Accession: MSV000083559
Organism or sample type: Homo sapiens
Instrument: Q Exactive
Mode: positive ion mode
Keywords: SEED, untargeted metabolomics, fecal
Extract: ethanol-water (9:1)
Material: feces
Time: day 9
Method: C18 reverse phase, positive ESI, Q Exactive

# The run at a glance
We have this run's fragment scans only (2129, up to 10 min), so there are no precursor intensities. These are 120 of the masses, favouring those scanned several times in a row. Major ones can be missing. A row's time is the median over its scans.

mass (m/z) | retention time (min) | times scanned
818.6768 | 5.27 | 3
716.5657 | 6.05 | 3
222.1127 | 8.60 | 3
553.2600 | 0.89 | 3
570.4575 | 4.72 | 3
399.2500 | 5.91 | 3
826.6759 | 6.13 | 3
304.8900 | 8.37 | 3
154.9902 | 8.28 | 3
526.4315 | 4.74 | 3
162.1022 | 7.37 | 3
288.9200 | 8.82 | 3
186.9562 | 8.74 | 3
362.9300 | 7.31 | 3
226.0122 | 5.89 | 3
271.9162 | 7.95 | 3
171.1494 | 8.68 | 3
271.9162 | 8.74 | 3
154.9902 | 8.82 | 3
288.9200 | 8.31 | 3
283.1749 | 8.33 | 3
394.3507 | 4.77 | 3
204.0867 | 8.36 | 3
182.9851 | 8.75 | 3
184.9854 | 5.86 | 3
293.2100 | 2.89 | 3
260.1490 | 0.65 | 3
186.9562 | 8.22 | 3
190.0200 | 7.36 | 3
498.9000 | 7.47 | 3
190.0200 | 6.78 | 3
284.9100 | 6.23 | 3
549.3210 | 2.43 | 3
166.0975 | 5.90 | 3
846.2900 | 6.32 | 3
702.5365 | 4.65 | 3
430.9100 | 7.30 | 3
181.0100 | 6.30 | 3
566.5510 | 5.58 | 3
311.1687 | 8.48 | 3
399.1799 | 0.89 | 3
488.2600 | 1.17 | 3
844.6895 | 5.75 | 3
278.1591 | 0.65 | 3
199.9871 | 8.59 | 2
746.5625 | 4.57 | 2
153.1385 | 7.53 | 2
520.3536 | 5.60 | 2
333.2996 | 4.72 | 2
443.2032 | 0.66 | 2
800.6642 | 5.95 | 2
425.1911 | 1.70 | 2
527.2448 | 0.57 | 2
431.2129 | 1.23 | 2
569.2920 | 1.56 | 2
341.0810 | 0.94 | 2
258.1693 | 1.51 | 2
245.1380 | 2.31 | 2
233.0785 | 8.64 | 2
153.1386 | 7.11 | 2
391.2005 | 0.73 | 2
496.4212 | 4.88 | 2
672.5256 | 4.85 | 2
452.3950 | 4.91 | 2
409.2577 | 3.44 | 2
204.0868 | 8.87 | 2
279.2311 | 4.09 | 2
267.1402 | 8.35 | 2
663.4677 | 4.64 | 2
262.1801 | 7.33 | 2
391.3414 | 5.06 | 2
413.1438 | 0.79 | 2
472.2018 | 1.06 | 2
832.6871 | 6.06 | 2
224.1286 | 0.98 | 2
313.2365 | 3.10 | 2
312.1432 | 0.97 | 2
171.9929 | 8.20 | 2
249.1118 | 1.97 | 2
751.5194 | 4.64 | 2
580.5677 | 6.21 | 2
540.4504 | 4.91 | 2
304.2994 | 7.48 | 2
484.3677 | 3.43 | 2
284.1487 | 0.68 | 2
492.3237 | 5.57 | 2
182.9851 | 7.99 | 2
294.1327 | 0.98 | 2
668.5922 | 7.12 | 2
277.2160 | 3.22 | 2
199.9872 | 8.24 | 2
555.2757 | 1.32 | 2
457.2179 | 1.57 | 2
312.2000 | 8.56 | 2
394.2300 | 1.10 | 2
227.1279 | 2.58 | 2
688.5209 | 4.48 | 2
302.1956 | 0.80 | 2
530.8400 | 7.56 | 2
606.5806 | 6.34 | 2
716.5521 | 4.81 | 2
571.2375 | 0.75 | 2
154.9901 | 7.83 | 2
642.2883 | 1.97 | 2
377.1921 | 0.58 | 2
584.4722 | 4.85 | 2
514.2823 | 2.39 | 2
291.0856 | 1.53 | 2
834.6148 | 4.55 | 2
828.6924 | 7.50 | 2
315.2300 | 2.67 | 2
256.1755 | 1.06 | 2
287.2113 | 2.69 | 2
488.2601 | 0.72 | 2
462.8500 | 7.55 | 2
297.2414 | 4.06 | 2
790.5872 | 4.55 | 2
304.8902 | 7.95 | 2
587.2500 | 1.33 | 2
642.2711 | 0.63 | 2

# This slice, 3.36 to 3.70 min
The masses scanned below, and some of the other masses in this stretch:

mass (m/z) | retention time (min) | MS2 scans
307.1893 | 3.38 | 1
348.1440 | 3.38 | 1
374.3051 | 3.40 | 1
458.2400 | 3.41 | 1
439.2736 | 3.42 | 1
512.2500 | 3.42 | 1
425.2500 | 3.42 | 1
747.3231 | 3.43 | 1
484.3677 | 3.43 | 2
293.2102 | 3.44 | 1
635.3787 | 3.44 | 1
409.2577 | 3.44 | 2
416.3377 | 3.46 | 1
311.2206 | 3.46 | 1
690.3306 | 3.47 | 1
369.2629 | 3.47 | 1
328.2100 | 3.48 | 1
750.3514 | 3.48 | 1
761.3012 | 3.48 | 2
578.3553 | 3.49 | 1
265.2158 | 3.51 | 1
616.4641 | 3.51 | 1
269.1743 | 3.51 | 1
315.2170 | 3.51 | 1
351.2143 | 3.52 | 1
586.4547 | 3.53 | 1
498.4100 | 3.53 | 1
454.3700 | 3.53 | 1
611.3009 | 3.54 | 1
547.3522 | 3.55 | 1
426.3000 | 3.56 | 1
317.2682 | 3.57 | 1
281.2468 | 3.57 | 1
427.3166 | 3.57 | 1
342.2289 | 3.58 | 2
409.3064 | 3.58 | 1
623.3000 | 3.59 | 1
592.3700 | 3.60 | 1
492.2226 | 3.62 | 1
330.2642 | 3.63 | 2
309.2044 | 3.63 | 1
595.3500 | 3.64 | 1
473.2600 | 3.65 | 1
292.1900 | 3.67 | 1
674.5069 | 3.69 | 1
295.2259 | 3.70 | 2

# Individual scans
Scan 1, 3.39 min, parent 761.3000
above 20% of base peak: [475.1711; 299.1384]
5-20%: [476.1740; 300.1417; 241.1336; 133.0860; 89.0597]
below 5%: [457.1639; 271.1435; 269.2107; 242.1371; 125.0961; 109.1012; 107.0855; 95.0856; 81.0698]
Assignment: Ion C39H45N4O12+, likely [M+H]+ of C39H44N4O12; structure open. (p = 0.91).
Candidates for C39H44N4O12 [M+H]+, with the chance of each: Bilirubin glucuronide, C=CC1=C(C)C(=Cc2[nH]c(Cc3[nH]c(C=C4NC(=O)C(C)=C4C=C)c(C)c3CCC(=O)O)c(CCC(=O)OC3OC(C(=O)O)C(O)C(O)C3O)c2C)NC1=O 25%; mono(glucosyluronic acid)bilirubin, C=CC1=C(C)C(=Cc2[nH]c(Cc3[nH]c(C=C4NC(=O)C(C)=C4C=C)c(C)c3CCC(=O)OC3OC(C(=O)O)C(O)C(O)C3O)c(CCC(=O)O)c2C)NC1=O 21%; C=CC1=C(C)C(=Cc2[nH]c(Cc3[nH]c(C=C4NC(=O)C(C)=C4C=C)c(C)c3CCC(=O)O)c(CCC(=O)OC3C(O)OC(C(=O)O)C(O)C3O)c2C)NC1=O 6%; not listed 48%
Fragment ions: 475.1711 C23H27N2O9+; 299.1384 C17H19N2O3+; 241.1336 C15H17N2O+; 133.0860 C6H13O3+; 89.0597 C4H9O2+

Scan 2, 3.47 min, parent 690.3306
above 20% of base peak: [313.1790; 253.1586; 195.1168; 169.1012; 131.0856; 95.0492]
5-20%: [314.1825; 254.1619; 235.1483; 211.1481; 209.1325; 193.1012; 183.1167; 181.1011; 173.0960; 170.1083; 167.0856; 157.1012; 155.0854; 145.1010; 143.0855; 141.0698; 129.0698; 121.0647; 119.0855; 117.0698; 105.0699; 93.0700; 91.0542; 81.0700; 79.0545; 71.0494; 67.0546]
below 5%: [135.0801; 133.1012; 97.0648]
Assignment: Ion C32H52NO15+, likely [M+NH4]+ of C32H48O15; structure open. (p = 0.82).
Fragment ions: 313.1790 C20H25O3+; 253.1586 C18H21O+; 235.1483 C18H19+; 211.1481 C16H19+; 209.1325 C16H17+; 195.1168 C15H15+; 193.1012 C15H13+; 183.1167 C14H15+; 181.1011 C14H13+; 173.0960 C12H13O+; 169.1012 C13H13+; 167.0856 C13H11+; 157.1012 C12H13+; 155.0854 C12H11+; 145.1010 C11H13+; 143.0855 C11H11+; 141.0698 C11H9+; 135.0801 C9H11O+; 133.1012 C10H13+; 131.0856 C10H11+; 129.0698 C10H9+; 121.0647 C8H9O+; 119.0855 C9H11+; 117.0698 C9H9+; 105.0699 C8H9+; 97.0648 C6H9O+; 95.0492 C6H7O+; 93.0700 C7H9+; 91.0542 C7H7+; 81.0700 C6H9+; 79.0545 C6H7+; 71.0494 C4H7O+; 67.0546 C5H7+

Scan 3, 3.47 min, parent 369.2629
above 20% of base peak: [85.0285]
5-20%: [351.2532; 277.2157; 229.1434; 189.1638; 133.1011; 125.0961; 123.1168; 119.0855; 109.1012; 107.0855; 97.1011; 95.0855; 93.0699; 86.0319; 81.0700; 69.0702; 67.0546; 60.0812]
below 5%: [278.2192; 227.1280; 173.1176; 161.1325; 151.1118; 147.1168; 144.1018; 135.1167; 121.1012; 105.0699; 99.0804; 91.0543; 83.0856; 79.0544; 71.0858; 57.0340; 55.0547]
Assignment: Ion formula probably C19H38NaO5+. (p = 0.54).
Fragment ions: 277.2157 C18H29O2+; 229.1434 C12H21O4+; 189.1638 C14H21+; 173.1176 C9H17O3+; 151.1118 C10H15O+; 147.1168 C11H15+; 135.1167 C10H15+; 133.1011 C10H13+; 125.0961 C8H13O+; 123.1168 C9H15+; 121.1012 C9H13+; 119.0855 C9H11+; 109.1012 C8H13+; 107.0855 C8H11+; 97.1011 C7H13+; 95.0855 C7H11+; 93.0699 C7H9+; 85.0285 C4H5O2+; 83.0856 C6H11+; 81.0700 C6H9+; 79.0544 C6H7+; 69.0702 C5H9+; 67.0546 C5H7+

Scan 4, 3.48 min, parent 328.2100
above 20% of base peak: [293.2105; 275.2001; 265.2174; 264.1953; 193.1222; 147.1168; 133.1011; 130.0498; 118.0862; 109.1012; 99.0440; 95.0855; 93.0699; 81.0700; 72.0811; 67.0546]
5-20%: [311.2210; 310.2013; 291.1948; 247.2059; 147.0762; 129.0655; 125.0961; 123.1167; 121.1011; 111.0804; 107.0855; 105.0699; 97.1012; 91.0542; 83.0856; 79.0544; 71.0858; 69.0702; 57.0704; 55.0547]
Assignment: Ion formula probably C17H30NO5+. A better scan would help confirm this. (p = 0.79).
Fragment ions: 310.2013 C17H28NO4+ (loss of H2O); 264.1953 C16H26NO2+ (loss of CH2O2 + H2O); 193.1222 C12H17O2+; 147.1168 C11H15+; 133.1011 C10H13+; 125.0961 C8H13O+; 123.1167 C9H15+; 121.1011 C9H13+; 111.0804 C7H11O+; 109.1012 C8H13+; 107.0855 C8H11+; 105.0699 C8H9+; 99.0440 C5H7O2+; 97.1012 C7H13+; 95.0855 C7H11+; 93.0699 C7H9+; 91.0542 C7H7+; 83.0856 C6H11+; 81.0700 C6H9+; 79.0544 C6H7+; 71.0858 C5H11+; 69.0702 C5H9+; 67.0546 C5H7+; 57.0704 C4H9+; 55.0547 C4H7+

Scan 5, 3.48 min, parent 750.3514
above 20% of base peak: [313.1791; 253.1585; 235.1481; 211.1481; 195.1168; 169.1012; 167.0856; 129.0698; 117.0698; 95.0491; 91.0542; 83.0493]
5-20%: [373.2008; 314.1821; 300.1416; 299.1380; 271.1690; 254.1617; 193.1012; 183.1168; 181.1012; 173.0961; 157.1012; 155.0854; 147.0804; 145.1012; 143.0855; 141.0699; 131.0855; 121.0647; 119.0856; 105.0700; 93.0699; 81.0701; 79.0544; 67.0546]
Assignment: Ion formula probably C34H56NO17+. (p = 0.75).
Fragment ions: 373.2008 C22H29O5+; 313.1791 C20H25O3+; 299.1380 C14H21NO6+•; 271.1690 C18H23O2+; 253.1585 C18H21O+; 235.1481 C18H19+; 211.1481 C16H19+; 195.1168 C15H15+; 193.1012 C15H13+; 183.1168 C14H15+; 181.1012 C14H13+; 173.0961 C12H13O+; 169.1012 C13H13+; 167.0856 C13H11+; 157.1012 C12H13+; 155.0854 C12H11+; 147.0804 C10H11O+; 145.1012 C11H13+; 143.0855 C11H11+; 141.0699 C11H9+; 131.0855 C10H11+; 129.0698 C10H9+; 121.0647 C8H9O+; 119.0856 C9H11+; 117.0698 C9H9+; 105.0700 C8H9+; 95.0491 C6H7O+; 93.0699 C7H9+; 91.0542 C7H7+; 83.0493 C5H7O+; 81.0701 C6H9+; 79.0544 C6H7+; 67.0546 C5H7+

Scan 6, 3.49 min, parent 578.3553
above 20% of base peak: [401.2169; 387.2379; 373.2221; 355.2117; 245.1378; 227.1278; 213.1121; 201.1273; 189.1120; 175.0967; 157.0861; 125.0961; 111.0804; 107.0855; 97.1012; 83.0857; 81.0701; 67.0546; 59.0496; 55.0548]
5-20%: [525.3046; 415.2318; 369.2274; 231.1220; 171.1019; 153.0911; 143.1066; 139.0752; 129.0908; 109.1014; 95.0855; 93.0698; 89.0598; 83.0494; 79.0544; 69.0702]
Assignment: Ion formula probably C28H52NO11+.
Fragment ions: 525.3046 C28H45O9+ (loss of 2 H2O + NH3); 415.2318 C21H35O8+; 401.2169 C20H33O8+; 387.2379 C20H35O7+; 373.2221 C19H33O7+; 369.2274 C20H33O6+; 355.2117 C19H31O6+; 245.1378 C12H21O5+; 231.1220 C11H19O5+; 227.1278 C12H19O4+; 213.1121 C11H17O4+; 201.1273 C14H17O+; 189.1120 C9H17O4+; 175.0967 C8H15O4+; 171.1019 C9H15O3+; 157.0861 C8H13O3+; 153.0911 C9H13O2+; 143.1066 C8H15O2+; 139.0752 C8H11O2+; 129.0908 C7H13O2+; 125.0961 C8H13O+; 111.0804 C7H11O+; 109.1014 C8H13+; 107.0855 C8H11+; 97.1012 C7H13+; 95.0855 C7H11+; 93.0698 C7H9+; 89.0598 C4H9O2+; 83.0857 C6H11+; 83.0494 C5H7O+; 81.0701 C6H9+; 79.0544 C6H7+; 69.0702 C5H9+; 67.0546 C5H7+; 59.0496 C3H7O+; 55.0548 C4H7+

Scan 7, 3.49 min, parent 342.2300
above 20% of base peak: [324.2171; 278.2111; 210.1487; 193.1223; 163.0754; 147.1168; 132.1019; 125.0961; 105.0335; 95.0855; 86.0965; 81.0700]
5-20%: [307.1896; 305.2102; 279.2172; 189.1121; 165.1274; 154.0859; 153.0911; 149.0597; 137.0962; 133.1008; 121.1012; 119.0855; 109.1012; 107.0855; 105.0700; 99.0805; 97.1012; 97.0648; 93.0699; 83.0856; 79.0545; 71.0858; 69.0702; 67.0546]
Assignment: By mass alone: 147.1168 C11H15+, 133.1008 C10H13+, 121.1012 C9H13+, 119.0855 C9H11+, 109.1012 C8H13+, 107.0855 C8H11+, 105.0700 C8H9+, 97.1012 C7H13+, 95.0855 C7H11+, 93.0699 C7H9+, 86.0965 C5H12N+, 83.0856 C6H11+, 81.0700 C6H9+, 79.0545 C6H7+, 71.0858 C5H11+, 69.0702 C5H9+, 67.0546 C5H7+.

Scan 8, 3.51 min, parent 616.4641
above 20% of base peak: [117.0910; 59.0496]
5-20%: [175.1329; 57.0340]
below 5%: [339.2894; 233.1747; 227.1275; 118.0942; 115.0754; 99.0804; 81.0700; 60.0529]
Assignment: [M+NH4]+ of C30H62O11, probably PPG (10), CC(O)COC(C)COC(C)COC(C)COC(C)COC(C)COC(C)COC(C)COC(C)COC(C)CO. (p = 0.81).
Candidates for C30H62O11 [M+NH4]+, with the chance of each: PPG (10), CC(O)COC(C)COC(C)COC(C)COC(C)COC(C)COC(C)COC(C)COC(C)COC(C)CO 81%; CC(O)COC(C)COC(C)COC(C)COC(C)COCC(C)OCC(C)OCC(C)OCC(C)OCC(C)O 6%; not listed 13%
Fragment ions: 233.1747 C12H25O4+; 175.1329 C9H19O3+; 117.0910 C6H13O2+; 115.0754 C6H11O2+; 59.0496 C3H7O+; 57.0340 C3H5O+

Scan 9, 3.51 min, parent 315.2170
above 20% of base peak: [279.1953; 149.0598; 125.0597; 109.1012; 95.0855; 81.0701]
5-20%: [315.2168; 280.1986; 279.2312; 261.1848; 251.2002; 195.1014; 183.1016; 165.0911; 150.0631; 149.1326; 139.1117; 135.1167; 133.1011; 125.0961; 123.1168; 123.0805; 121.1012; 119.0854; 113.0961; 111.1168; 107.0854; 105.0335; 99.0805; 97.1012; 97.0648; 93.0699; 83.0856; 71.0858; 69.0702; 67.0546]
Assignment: Ion C17H31O5+, likely [M+H]+ of C17H30O5; structure open. (p = 0.81).
Fragment ions: 315.2168 C17H31O5+ precursor; 279.1953 C17H27O3+ (loss of 2 H2O); 261.1848 C17H25O2+ (loss of 3 H2O); 251.2002 C16H27O2+ (loss of CH2O2 + H2O); 183.1016 C10H15O3+; 165.0911 C10H13O2+; 149.1326 C11H17+; 149.0598 C9H9O2+; 139.1117 C9H15O+; 135.1167 C10H15+; 133.1011 C10H13+; 125.0961 C8H13O+; 125.0597 C7H9O2+; 123.1168 C9H15+; 123.0805 C8H11O+; 121.1012 C9H13+; 119.0854 C9H11+; 113.0961 C7H13O+; 111.1168 C8H15+; 109.1012 C8H13+; 107.0854 C8H11+; 105.0335 C7H5O+; 99.0805 C6H11O+; 97.1012 C7H13+; 97.0648 C6H9O+; 95.0855 C7H11+; 93.0699 C7H9+; 83.0856 C6H11+; 81.0701 C6H9+; 71.0858 C5H11+; 69.0702 C5H9+; 67.0546 C5H7+

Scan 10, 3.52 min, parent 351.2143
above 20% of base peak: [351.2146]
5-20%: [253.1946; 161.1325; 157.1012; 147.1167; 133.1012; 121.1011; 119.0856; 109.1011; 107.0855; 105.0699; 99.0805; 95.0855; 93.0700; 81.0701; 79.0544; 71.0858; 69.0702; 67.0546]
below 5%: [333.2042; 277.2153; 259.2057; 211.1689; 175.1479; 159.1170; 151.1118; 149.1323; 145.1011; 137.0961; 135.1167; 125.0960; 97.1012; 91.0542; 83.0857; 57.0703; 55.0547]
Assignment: Ion formula probably C18H32NaO5+. (p = 0.72).
Fragment ions: 351.2146 C18H32NaO5+ precursor; 333.2042 C18H30NaO4+ (loss of H2O); 259.2057 C18H27O+; 211.1689 C13H23O2+; 175.1479 C13H19+; 161.1325 C12H17+; 159.1170 C12H15+; 157.1012 C12H13+; 151.1118 C10H15O+; 149.1323 C11H17+; 147.1167 C11H15+; 145.1011 C11H13+; 137.0961 C9H13O+; 135.1167 C10H15+; 133.1012 C10H13+; 125.0960 C8H13O+; 121.1011 C9H13+; 119.0856 C9H11+; 109.1011 C8H13+; 107.0855 C8H11+; 105.0699 C8H9+; 99.0805 C6H11O+; 97.1012 C7H13+; 95.0855 C7H11+; 93.0700 C7H9+; 91.0542 C7H7+; 83.0857 C6H11+; 81.0701 C6H9+; 79.0544 C6H7+; 71.0858 C5H11+; 69.0702 C5H9+; 67.0546 C5H7+; 57.0703 C4H9+; 55.0547 C4H7+

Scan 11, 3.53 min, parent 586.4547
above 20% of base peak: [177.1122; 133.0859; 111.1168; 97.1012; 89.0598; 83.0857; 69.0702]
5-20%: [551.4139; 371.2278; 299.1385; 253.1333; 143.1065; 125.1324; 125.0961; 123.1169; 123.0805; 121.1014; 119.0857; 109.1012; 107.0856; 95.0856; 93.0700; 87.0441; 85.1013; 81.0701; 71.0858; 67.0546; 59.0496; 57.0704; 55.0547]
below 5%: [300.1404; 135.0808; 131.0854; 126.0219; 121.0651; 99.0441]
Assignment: Ion C29H64NO10+, likely [M+NH4]+ of C29H60O10; structure open. (p = 0.96).
Candidates for C29H60O10 [M+NH4]+, with the chance of each: CCCCCCCCCCCC(O)COCCOCCOCCOCCOCCOCCOCCOCCO (in silico) 11%; CCCCCCCCCCCOCCOCCOCCOCCOCCOCCOCCOCCOCCO 5%; not listed 84%
Fragment ions: 551.4139 C29H59O9+ (loss of H2O + NH3); 371.2278 C16H35O9+; 177.1122 C8H17O4+; 143.1065 C8H15O2+; 135.0808 C9H11O+; 133.0859 C6H13O3+; 131.0854 C10H11+; 125.1324 C9H17+; 125.0961 C8H13O+; 123.1169 C9H15+; 123.0805 C8H11O+; 121.1014 C9H13+; 121.0651 C8H9O+; 119.0857 C9H11+; 111.1168 C8H15+; 109.1012 C8H13+; 107.0856 C8H11+; 99.0441 C5H7O2+; 97.1012 C7H13+; 95.0856 C7H11+; 93.0700 C7H9+; 89.0598 C4H9O2+; 87.0441 C4H7O2+; 85.1013 C6H13+; 83.0857 C6H11+; 81.0701 C6H9+; 71.0858 C5H11+; 69.0702 C5H9+; 67.0546 C5H7+; 59.0496 C3H7O+; 57.0704 C4H9+; 55.0547 C4H7+

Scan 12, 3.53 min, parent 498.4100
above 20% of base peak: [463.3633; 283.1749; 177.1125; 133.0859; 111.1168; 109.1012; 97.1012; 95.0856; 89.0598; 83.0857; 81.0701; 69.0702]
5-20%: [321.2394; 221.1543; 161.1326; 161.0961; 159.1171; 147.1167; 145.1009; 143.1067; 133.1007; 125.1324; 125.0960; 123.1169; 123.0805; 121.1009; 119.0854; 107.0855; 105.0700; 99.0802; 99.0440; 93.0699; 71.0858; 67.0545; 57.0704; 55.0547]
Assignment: By mass alone: 161.1326 C12H17+, 159.1171 C12H15+, 147.1167 C11H15+, 145.1009 C11H13+, 133.1007 C10H13+, 125.1324 C9H17+, 123.1169 C9H15+, 121.1009 C9H13+, 119.0854 C9H11+, 111.1168 C8H15+, 109.1012 C8H13+, 107.0855 C8H11+, 105.0700 C8H9+, 97.1012 C7H13+, 95.0856 C7H11+, 93.0699 C7H9+, 89.0598 C4H9O2+, 83.0857 C6H11+, 81.0701 C6H9+, 71.0858 C5H11+, 69.0702 C5H9+, 67.0545 C5H7+, 57.0704 C4H9+, 55.0547 C4H7+.

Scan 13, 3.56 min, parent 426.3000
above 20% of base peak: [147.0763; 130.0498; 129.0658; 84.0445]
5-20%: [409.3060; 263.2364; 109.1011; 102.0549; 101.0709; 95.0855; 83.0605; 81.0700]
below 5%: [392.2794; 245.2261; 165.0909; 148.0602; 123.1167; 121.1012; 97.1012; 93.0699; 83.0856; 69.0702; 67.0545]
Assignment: By mass alone: 147.0763 C5H11N2O3+, 130.0498 C5H8NO3+, 129.0658 C5H9N2O2+, 109.1011 C8H13+, 102.0549 C4H8NO2+, 101.0709 C4H9N2O+, 95.0855 C7H11+, 84.0445 C4H6NO+, 83.0605 C4H7N2+, 81.0700 C6H9+.

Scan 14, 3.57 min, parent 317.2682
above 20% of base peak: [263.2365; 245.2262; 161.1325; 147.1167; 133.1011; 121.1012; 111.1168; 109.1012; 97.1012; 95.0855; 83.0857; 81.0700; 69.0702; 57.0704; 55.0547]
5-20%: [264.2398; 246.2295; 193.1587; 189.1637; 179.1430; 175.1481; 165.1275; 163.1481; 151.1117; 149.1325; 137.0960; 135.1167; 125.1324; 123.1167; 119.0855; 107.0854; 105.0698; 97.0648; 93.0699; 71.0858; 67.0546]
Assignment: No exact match. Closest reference: FA 18:1;O2 ([M+H]+ 315.2530), shifted by +2.0157 (+H2). Ion C18H37O4+, neutral C18H36O4. Treat the relationship as a lead only.
Fragment ions: 263.2365 C18H31O+ (loss of 3 H2O); 161.1325 C12H17+; 149.1325 C11H17+; 147.1167 C11H15+; 135.1167 C10H15+; 133.1011 C10H13+; 125.1324 C9H17+; 123.1167 C9H15+; 121.1012 C9H13+; 119.0855 C9H11+; 111.1168 C8H15+; 109.1012 C8H13+; 107.0854 C8H11+; 105.0698 C8H9+; 97.1012 C7H13+; 97.0648 C6H9O+; 95.0855 C7H11+; 93.0699 C7H9+; 83.0857 C6H11+; 81.0700 C6H9+; 71.0858 C5H11+; 69.0702 C5H9+; 67.0546 C5H7+; 57.0704 C4H9+; 55.0547 C4H7+

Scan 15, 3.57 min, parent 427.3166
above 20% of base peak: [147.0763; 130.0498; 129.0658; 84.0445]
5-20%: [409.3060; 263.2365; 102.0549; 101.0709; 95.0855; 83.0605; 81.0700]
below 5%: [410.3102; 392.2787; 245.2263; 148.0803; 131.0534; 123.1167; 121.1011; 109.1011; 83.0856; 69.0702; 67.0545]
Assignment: Ion C23H43N2O5+, likely [M+H]+ of C23H42N2O5; structure open. (p = 0.95).
Fragment ions: 409.3060 C23H41N2O4+ (loss of H2O); 263.2365 C18H31O+; 147.0763 C5H11N2O3+; 130.0498 C5H8NO3+; 129.0658 C5H9N2O2+; 109.1011 C8H13+; 102.0549 C4H8NO2+; 101.0709 C4H9N2O+; 95.0855 C7H11+; 84.0445 C4H6NO+; 83.0605 C4H7N2+; 81.0700 C6H9+

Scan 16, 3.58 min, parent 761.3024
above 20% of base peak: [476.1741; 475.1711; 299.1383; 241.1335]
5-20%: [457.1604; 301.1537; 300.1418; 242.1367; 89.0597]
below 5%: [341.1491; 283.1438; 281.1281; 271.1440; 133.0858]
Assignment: Ion C39H45N4O12+, likely [M+H]+ of C39H44N4O12; structure open. (p = 0.92). Likely class: Tetrapyrroles and derivatives.
Candidates for C39H44N4O12 [M+H]+, with the chance of each: Bilirubin glucuronide, C=CC1=C(C)C(=Cc2[nH]c(Cc3[nH]c(C=C4NC(=O)C(C)=C4C=C)c(C)c3CCC(=O)O)c(CCC(=O)OC3OC(C(=O)O)C(O)C(O)C3O)c2C)NC1=O 25%; mono(glucosyluronic acid)bilirubin, C=CC1=C(C)C(=Cc2[nH]c(Cc3[nH]c(C=C4NC(=O)C(C)=C4C=C)c(C)c3CCC(=O)OC3OC(C(=O)O)C(O)C(O)C3O)c(CCC(=O)O)c2C)NC1=O 21%; C=CC1=C(C)C(=Cc2[nH]c(Cc3[nH]c(C=C4NC(=O)C(C)=C4C=C)c(C)c3CCC(=O)O)c(CCC(=O)OC3C(O)OC(C(=O)O)C(O)C3O)c2C)NC1=O 6%; not listed 48%
Fragment ions: 475.1711 C23H27N2O9+; 457.1604 C23H25N2O8+; 301.1537 C17H21N2O3+; 299.1383 C17H19N2O3+; 283.1438 C17H19N2O2+; 281.1281 C17H17N2O2+; 241.1335 C15H17N2O+; 133.0858 C6H13O3+; 89.0597 C4H9O2+

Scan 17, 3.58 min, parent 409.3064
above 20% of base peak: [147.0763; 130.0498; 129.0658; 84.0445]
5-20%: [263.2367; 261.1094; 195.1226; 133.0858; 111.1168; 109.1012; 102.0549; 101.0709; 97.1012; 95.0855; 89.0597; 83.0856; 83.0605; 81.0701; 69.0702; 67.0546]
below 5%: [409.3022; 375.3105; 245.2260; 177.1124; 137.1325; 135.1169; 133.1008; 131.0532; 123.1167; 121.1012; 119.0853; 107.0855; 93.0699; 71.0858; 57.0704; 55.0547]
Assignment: Appears at about the same time as scan 15, and together they fit one molecule, C23H42N2O5, as [M+H]+ there and [M+H-H2O]+ here. The ion is then C23H41N2O4+.
Fragment ions: 409.3022 C23H41N2O4+ precursor; 263.2367 C18H31O+; 147.0763 C5H11N2O3+; 130.0498 C5H8NO3+; 129.0658 C5H9N2O2+; 123.1167 C9H15+; 111.1168 C8H15+; 109.1012 C8H13+; 102.0549 C4H8NO2+; 101.0709 C4H9N2O+; 97.1012 C7H13+; 95.0855 C7H11+; 84.0445 C4H6NO+; 83.0856 C6H11+; 83.0605 C4H7N2+; 81.0701 C6H9+; 69.0702 C5H9+; 67.0546 C5H7+; 57.0704 C4H9+

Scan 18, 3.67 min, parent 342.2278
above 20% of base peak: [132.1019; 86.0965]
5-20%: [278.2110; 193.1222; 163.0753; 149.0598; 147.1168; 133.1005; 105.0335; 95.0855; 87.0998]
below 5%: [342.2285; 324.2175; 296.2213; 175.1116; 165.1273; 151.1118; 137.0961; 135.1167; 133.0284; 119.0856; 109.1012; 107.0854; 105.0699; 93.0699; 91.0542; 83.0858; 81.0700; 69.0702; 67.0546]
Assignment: Ion C18H32NO5+, likely [M+H]+ of C18H31NO5; structure open. (p = 0.91).
Fragment ions: 342.2285 C18H32NO5+ precursor; 278.2110 C17H28NO2+ (loss of CH2O2 + H2O); 193.1222 C12H17O2+; 163.0753 C10H11O2+; 149.0598 C9H9O2+; 147.1168 C11H15+; 133.1005 C10H13+; 132.1019 C6H14NO2+; 109.1012 C8H13+; 105.0335 C7H5O+; 95.0855 C7H11+; 86.0965 C5H12N+; 81.0700 C6H9+

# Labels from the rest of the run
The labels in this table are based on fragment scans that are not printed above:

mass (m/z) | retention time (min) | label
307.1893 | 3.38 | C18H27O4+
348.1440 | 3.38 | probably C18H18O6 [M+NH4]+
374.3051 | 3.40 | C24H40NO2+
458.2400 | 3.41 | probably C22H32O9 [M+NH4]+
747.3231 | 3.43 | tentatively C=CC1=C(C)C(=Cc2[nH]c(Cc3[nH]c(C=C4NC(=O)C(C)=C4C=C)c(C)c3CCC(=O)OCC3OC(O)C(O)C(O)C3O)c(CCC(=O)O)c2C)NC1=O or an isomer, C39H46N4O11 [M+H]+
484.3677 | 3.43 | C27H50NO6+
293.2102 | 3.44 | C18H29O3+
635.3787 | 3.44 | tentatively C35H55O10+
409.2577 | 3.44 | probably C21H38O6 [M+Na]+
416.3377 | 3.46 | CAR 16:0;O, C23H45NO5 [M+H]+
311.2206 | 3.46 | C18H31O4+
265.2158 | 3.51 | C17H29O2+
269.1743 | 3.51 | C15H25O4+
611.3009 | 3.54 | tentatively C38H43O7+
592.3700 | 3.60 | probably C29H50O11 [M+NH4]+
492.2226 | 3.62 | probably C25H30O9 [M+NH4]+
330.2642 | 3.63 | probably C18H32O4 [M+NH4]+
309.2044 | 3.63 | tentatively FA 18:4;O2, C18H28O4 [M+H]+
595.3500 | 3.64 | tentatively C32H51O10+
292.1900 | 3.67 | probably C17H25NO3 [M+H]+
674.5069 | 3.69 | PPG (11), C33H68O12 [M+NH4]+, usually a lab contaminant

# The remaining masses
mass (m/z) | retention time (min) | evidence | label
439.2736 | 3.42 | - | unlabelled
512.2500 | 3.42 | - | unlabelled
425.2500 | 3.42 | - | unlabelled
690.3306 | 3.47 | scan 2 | probably C32H48O15 [M+NH4]+
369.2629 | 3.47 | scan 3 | tentatively C19H38NaO5+
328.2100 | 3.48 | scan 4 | tentatively C17H30NO5+
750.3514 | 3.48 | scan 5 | tentatively C34H56NO17+
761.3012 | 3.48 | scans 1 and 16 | probably C39H44N4O12 [M+H]+
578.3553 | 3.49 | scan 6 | tentatively C28H52NO11+
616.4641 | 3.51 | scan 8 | likely PPG (10), C30H62O11 [M+NH4]+, usually a lab contaminant
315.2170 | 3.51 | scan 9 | probably C17H30O5 [M+H]+
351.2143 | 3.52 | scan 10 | tentatively C18H32NaO5+
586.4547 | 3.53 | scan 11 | probably C29H60O10 [M+NH4]+
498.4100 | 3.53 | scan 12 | unlabelled
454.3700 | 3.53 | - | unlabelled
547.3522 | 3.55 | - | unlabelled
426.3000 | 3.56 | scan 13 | unlabelled
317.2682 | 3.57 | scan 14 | probably C18H36O4 [M+H]+
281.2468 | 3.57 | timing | probably [M+H-2H2O]+ of the molecule that gives 317.2682 (C18H36O4)
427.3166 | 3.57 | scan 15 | probably C23H42N2O5 [M+H]+
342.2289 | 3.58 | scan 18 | probably C18H31NO5 [M+H]+
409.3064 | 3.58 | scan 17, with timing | probably [M+H-H2O]+ of the molecule that gives 427.3166 (C23H42N2O5)
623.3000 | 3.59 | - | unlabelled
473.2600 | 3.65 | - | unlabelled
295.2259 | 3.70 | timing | probably [M+H-H2O]+ of the molecule that gives 330.2642 (C18H32O4)

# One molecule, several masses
- At 3.57 min, 2 masses probably come from one molecule, C18H36O4: 317.2682 [M+H]+ and 281.2468 [M+H-2H2O]+.
- At 3.57 min, 2 masses probably come from one molecule, C23H42N2O5: 427.3166 [M+H]+ and 409.3064 [M+H-H2O]+.
- At 3.63 min, 2 masses probably come from one molecule, C18H32O4: 330.2642 [M+NH4]+ and 295.2259 [M+H-H2O]+.